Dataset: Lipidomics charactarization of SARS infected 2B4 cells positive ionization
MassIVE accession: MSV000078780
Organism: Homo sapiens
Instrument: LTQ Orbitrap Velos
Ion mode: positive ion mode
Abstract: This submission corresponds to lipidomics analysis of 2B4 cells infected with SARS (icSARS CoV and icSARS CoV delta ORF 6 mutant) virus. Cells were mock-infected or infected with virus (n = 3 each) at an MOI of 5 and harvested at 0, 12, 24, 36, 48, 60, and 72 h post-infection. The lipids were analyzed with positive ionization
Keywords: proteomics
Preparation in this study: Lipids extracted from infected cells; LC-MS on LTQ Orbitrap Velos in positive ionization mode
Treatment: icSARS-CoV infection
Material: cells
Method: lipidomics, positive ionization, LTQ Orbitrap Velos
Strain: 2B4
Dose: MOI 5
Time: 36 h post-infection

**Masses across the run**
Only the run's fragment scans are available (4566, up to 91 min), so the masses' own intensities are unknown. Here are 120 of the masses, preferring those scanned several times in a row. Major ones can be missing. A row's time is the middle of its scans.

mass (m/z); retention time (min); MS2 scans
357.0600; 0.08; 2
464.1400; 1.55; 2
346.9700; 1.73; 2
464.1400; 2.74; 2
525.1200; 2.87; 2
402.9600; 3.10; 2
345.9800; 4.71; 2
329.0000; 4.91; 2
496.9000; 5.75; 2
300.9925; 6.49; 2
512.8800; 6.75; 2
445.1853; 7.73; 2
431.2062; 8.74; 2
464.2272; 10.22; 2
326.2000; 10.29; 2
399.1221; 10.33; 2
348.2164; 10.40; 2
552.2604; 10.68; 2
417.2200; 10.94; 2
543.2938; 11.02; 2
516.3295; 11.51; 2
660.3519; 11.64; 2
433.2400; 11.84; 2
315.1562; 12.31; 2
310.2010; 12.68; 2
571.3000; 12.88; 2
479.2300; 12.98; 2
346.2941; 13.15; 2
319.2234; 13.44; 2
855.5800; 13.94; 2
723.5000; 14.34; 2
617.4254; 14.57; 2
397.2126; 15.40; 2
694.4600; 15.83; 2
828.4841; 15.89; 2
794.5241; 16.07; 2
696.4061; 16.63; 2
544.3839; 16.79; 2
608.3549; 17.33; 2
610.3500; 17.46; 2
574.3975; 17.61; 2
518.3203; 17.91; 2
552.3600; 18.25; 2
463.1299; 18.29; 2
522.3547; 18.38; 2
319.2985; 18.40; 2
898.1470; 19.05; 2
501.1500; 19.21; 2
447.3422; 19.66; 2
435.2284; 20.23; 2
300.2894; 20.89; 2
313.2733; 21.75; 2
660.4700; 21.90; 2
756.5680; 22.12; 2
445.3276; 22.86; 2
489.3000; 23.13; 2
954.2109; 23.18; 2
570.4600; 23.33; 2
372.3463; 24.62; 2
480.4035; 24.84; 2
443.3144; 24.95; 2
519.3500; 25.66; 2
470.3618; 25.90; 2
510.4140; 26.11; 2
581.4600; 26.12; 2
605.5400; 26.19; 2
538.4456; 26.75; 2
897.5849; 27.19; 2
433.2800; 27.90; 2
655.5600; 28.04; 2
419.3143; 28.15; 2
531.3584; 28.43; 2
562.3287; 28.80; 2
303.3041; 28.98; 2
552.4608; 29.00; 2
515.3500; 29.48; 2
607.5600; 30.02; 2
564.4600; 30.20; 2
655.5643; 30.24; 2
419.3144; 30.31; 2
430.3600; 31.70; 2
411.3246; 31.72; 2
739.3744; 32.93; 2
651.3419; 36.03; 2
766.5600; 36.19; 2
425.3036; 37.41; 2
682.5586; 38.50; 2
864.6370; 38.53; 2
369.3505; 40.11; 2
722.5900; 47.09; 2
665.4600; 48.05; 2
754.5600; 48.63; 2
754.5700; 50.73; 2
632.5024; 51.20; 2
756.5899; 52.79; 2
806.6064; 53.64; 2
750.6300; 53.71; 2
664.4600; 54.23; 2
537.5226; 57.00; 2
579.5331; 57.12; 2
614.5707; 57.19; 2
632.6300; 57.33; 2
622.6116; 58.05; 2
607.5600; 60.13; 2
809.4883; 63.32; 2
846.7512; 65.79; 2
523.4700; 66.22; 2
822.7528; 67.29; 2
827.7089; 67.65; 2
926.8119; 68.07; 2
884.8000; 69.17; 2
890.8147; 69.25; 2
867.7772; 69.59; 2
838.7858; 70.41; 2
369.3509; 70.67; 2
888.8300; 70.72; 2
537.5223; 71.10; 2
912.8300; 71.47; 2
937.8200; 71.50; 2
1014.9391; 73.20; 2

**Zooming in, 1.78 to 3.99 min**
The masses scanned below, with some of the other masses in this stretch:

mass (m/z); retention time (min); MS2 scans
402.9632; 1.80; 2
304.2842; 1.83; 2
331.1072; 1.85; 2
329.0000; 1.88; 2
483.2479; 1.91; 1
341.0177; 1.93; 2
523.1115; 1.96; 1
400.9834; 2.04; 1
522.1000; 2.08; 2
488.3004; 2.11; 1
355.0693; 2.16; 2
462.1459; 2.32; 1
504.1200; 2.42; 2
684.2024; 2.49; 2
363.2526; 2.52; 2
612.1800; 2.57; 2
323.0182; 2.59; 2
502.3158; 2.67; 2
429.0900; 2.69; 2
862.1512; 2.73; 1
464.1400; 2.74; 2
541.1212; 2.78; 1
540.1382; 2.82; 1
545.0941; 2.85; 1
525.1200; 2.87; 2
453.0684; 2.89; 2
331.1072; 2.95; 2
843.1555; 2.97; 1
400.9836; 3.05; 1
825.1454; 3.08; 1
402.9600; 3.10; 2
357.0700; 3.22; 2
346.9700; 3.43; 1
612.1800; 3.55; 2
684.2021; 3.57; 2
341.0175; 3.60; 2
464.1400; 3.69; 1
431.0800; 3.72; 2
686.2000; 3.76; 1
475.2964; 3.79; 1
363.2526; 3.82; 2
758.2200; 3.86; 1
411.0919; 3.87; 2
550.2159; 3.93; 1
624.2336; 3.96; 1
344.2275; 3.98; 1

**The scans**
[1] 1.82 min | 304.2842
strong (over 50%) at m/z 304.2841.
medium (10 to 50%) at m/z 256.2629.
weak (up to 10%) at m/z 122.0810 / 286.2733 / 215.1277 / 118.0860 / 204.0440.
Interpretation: Tentatively N,N-bis(2-hydroxyethyl)tridecan-1-amine oxide, CCCCCCCCCCCCC[N+]([O-])(CCO)CCO or a related isomer (C17H37NO3, [M+H]+). Likely class: Organonitrogen compounds.
Annotated peaks:
m/z 304.2841 precursor
m/z 286.2733 C17H36NO2+ (H2O lost)
m/z 256.2629 C16H34NO+ (CH4O2 lost)
m/z 122.0810 C4H12NO3+
m/z 118.0860 C5H12NO2+
Chance of each structure for C17H37NO3 [M+H]+:
N,N-bis(2-hydroxyethyl)tridecan-1-amine oxide, CCCCCCCCCCCCC[N+]([O-])(CCO)CCO, p=0.39
something else, p=0.61

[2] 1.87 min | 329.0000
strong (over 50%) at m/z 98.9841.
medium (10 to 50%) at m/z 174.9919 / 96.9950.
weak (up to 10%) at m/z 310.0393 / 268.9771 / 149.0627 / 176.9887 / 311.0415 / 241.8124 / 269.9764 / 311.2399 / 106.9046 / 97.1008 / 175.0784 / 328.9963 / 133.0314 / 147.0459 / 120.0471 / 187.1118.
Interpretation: Ion formula probably C10H14KN2O4S2+.
Annotated peaks:
m/z 176.9887 C6H6KN2S+
m/z 149.0627 C6H13O2S+
m/z 98.9841 C2H4KO2+
m/z 96.9950 CH5O3S+
Chance of each structure for C10H14N2O4S2 [M+K]+:
sultiame, NS(=O)(=O)c1ccc(N2CCCCS2(=O)=O)cc1, p=0.43
something else, p=0.57

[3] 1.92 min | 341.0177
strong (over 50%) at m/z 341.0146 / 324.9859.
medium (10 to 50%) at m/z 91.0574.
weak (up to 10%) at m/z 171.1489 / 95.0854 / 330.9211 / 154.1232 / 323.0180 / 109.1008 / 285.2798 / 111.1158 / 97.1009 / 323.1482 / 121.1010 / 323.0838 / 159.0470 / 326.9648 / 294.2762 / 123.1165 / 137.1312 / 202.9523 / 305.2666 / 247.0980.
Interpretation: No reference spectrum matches. Tentative formulas, best first: C14H14ClN2O2S2+ 0.15. Small ions: 109.1008 C8H13+, 95.0854 C7H11+.

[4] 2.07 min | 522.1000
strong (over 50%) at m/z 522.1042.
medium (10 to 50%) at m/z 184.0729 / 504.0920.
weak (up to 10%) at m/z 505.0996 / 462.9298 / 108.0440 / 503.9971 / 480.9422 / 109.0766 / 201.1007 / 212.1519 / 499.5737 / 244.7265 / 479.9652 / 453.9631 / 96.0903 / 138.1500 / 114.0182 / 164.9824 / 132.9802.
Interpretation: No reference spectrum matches. No confident formula. Losses from the precursor: H2O to 504.0920. Small ions: 114.0182 C4H4NO3+, 109.0766 C6H9N2+.

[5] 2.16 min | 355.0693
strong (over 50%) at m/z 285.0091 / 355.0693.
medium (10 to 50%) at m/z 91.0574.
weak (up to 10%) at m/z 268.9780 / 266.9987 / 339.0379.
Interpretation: Likely siloxane background ion.

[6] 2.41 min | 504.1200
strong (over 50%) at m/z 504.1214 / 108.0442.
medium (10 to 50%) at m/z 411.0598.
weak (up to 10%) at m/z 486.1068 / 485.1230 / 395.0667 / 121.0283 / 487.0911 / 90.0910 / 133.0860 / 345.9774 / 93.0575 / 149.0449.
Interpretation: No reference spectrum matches. No confident formula.

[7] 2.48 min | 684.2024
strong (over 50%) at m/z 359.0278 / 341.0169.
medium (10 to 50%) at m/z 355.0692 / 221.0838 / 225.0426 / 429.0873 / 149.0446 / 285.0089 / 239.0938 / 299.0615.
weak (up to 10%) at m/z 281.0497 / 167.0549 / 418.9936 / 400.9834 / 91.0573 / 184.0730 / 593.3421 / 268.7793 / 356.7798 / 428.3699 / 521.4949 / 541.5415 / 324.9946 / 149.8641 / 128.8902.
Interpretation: Likely siloxane background ion.

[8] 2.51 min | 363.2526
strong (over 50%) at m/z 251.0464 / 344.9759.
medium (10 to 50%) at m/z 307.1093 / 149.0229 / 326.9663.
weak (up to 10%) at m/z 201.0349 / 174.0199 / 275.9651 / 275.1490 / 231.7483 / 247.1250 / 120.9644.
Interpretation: Ion formula probably C22H35O4+. Some main peaks are unassigned, so the spectrum may be mixed.

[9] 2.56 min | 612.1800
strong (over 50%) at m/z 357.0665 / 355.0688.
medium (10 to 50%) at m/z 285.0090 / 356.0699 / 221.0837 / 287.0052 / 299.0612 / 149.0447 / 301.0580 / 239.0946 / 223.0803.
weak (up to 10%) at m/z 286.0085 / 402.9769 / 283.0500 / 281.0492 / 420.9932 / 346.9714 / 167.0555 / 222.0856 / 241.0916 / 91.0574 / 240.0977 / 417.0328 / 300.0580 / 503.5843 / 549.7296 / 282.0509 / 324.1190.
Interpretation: Likely siloxane background ion. This scan alone may not settle the call.

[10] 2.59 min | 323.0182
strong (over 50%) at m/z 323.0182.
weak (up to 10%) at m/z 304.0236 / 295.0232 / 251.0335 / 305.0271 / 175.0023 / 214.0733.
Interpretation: Ion formula probably C9H13N2O7P2+. This scan alone may not settle the call.

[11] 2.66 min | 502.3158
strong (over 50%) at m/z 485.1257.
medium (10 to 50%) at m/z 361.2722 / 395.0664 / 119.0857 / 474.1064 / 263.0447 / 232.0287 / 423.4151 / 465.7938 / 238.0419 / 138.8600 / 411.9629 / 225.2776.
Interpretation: Ion formula probably C29H44NO6+. This scan alone may not settle the call.

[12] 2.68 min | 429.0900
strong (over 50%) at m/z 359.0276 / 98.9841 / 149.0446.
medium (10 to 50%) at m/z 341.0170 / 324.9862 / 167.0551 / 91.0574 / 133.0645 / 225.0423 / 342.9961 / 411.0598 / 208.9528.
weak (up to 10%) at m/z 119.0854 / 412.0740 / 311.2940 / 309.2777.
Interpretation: Likely siloxane background ion.

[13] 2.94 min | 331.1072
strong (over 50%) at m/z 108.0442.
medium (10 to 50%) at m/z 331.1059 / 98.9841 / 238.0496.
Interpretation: C20H15N2O3+; most likely C20H14N2O3 as [M+H]+. No structure assigned.
Annotated peaks:
m/z 331.1059 precursor
m/z 238.0496 C14H8NO3+ (C6H7N lost)
m/z 108.0442 C6H6NO+

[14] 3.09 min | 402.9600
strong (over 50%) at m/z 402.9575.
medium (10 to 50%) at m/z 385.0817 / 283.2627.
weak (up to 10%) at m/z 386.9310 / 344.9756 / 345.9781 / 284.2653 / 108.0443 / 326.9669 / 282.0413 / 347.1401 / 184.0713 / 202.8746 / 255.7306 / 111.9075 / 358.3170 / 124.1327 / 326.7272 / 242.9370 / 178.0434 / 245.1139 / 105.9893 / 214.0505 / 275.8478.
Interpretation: Likely inorganic or metal-containing ion. This scan alone may not settle the call.

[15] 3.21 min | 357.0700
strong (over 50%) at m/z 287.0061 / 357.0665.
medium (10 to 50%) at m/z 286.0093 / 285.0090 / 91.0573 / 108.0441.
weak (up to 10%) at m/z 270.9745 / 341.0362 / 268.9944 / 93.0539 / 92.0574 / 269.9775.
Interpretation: Likely inorganic or metal-containing ion. This scan alone may not settle the call.

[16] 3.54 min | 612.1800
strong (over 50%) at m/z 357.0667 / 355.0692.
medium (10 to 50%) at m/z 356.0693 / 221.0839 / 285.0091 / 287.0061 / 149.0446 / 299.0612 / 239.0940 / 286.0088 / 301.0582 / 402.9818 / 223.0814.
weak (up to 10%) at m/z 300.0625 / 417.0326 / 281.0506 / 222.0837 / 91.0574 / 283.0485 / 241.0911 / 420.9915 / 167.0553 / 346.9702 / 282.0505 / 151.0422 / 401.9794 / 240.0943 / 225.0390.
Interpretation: Likely siloxane background ion. This scan alone may not settle the call.

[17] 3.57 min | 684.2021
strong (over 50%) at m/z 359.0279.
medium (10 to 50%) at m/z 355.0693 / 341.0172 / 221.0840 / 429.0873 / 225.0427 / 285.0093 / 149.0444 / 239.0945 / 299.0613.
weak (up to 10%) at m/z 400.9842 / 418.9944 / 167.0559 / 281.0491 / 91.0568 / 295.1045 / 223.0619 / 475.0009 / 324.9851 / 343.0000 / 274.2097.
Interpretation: Likely siloxane background ion.

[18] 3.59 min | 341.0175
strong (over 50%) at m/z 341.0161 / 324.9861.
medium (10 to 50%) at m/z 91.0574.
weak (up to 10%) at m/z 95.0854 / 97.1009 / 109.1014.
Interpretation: Likely inorganic or metal-containing ion. This scan alone may not settle the call.

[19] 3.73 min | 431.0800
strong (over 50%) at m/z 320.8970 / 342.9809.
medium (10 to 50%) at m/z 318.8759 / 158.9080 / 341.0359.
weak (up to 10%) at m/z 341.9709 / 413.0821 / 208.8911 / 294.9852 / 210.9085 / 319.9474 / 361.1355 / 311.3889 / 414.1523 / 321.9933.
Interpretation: Likely inorganic or metal-containing ion.

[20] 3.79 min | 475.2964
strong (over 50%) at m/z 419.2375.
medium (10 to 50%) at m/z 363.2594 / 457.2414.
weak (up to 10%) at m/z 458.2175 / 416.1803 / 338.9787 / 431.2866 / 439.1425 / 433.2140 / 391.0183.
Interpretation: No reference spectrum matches. Tentative formulas, best first: C27H43N2O3S+ 0.08.

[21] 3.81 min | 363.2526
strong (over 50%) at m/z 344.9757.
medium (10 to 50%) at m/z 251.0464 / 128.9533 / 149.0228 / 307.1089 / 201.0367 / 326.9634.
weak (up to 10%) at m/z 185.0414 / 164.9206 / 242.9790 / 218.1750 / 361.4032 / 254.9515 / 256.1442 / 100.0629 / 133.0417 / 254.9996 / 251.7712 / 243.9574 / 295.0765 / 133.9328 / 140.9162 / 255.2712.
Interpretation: Ion formula probably C22H35O4+. Some main peaks are unassigned, so the spectrum may be mixed.

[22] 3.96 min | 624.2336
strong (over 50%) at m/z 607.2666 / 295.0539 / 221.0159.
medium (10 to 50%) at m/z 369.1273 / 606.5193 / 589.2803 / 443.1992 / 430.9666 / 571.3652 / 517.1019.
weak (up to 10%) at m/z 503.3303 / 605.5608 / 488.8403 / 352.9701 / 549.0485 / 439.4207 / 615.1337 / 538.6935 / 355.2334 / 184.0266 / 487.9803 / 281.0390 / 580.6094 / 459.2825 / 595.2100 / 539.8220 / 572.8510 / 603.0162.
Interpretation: Likely siloxane background ion. This scan alone may not settle the call.

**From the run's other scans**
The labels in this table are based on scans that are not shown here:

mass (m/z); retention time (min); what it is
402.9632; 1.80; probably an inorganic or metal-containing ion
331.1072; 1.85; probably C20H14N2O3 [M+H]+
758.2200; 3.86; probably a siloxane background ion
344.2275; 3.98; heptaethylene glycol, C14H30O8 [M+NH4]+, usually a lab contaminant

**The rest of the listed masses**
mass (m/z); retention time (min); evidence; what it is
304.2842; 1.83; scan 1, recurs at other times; tentatively N,N-bis(2-hydroxyethyl)tridecan-1-amine oxide or an isomer, C17H37NO3 [M+H]+, usually a lab contaminant (perhaps background, or a peak's tail)
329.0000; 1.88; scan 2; tentatively C10H14KN2O4S2+
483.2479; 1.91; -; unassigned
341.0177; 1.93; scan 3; unassigned
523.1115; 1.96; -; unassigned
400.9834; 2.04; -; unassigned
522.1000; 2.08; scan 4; unassigned
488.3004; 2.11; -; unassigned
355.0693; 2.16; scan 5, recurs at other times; probably a siloxane background ion (perhaps background, or a peak's tail)
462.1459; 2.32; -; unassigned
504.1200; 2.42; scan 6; unassigned
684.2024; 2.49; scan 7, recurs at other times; probably a siloxane background ion (perhaps background, or a peak's tail)
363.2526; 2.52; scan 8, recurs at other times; tentatively C22H35O4+ (the spectrum may be mixed) (perhaps background, or a peak's tail)
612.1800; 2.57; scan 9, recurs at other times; probably a siloxane background ion (perhaps background, or a peak's tail)
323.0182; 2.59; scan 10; tentatively C9H13N2O7P2+
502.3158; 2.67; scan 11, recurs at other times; tentatively C29H44NO6+ (perhaps background, or a peak's tail)
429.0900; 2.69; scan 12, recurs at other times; probably a siloxane background ion (perhaps background, or a peak's tail)
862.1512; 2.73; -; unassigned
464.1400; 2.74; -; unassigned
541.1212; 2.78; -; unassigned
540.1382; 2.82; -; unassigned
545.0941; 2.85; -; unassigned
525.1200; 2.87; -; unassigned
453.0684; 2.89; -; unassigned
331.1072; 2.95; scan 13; probably C20H14N2O3 [M+H]+
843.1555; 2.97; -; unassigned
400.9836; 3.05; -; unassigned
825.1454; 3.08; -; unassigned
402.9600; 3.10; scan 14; probably an inorganic or metal-containing ion
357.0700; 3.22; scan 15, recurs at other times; probably an inorganic or metal-containing ion (perhaps background, or a peak's tail)
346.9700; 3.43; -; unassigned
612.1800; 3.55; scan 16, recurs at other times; probably a siloxane background ion (perhaps background, or a peak's tail)
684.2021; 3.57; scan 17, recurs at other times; probably a siloxane background ion (perhaps background, or a peak's tail)
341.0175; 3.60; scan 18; probably an inorganic or metal-containing ion
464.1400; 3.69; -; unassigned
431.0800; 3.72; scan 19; probably an inorganic or metal-containing ion
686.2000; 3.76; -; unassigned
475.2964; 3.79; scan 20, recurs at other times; unassigned (perhaps background, or a peak's tail)
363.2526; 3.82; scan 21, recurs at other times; tentatively C22H35O4+ (the spectrum may be mixed) (perhaps background, or a peak's tail)
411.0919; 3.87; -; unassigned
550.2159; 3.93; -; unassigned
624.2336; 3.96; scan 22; probably a siloxane background ion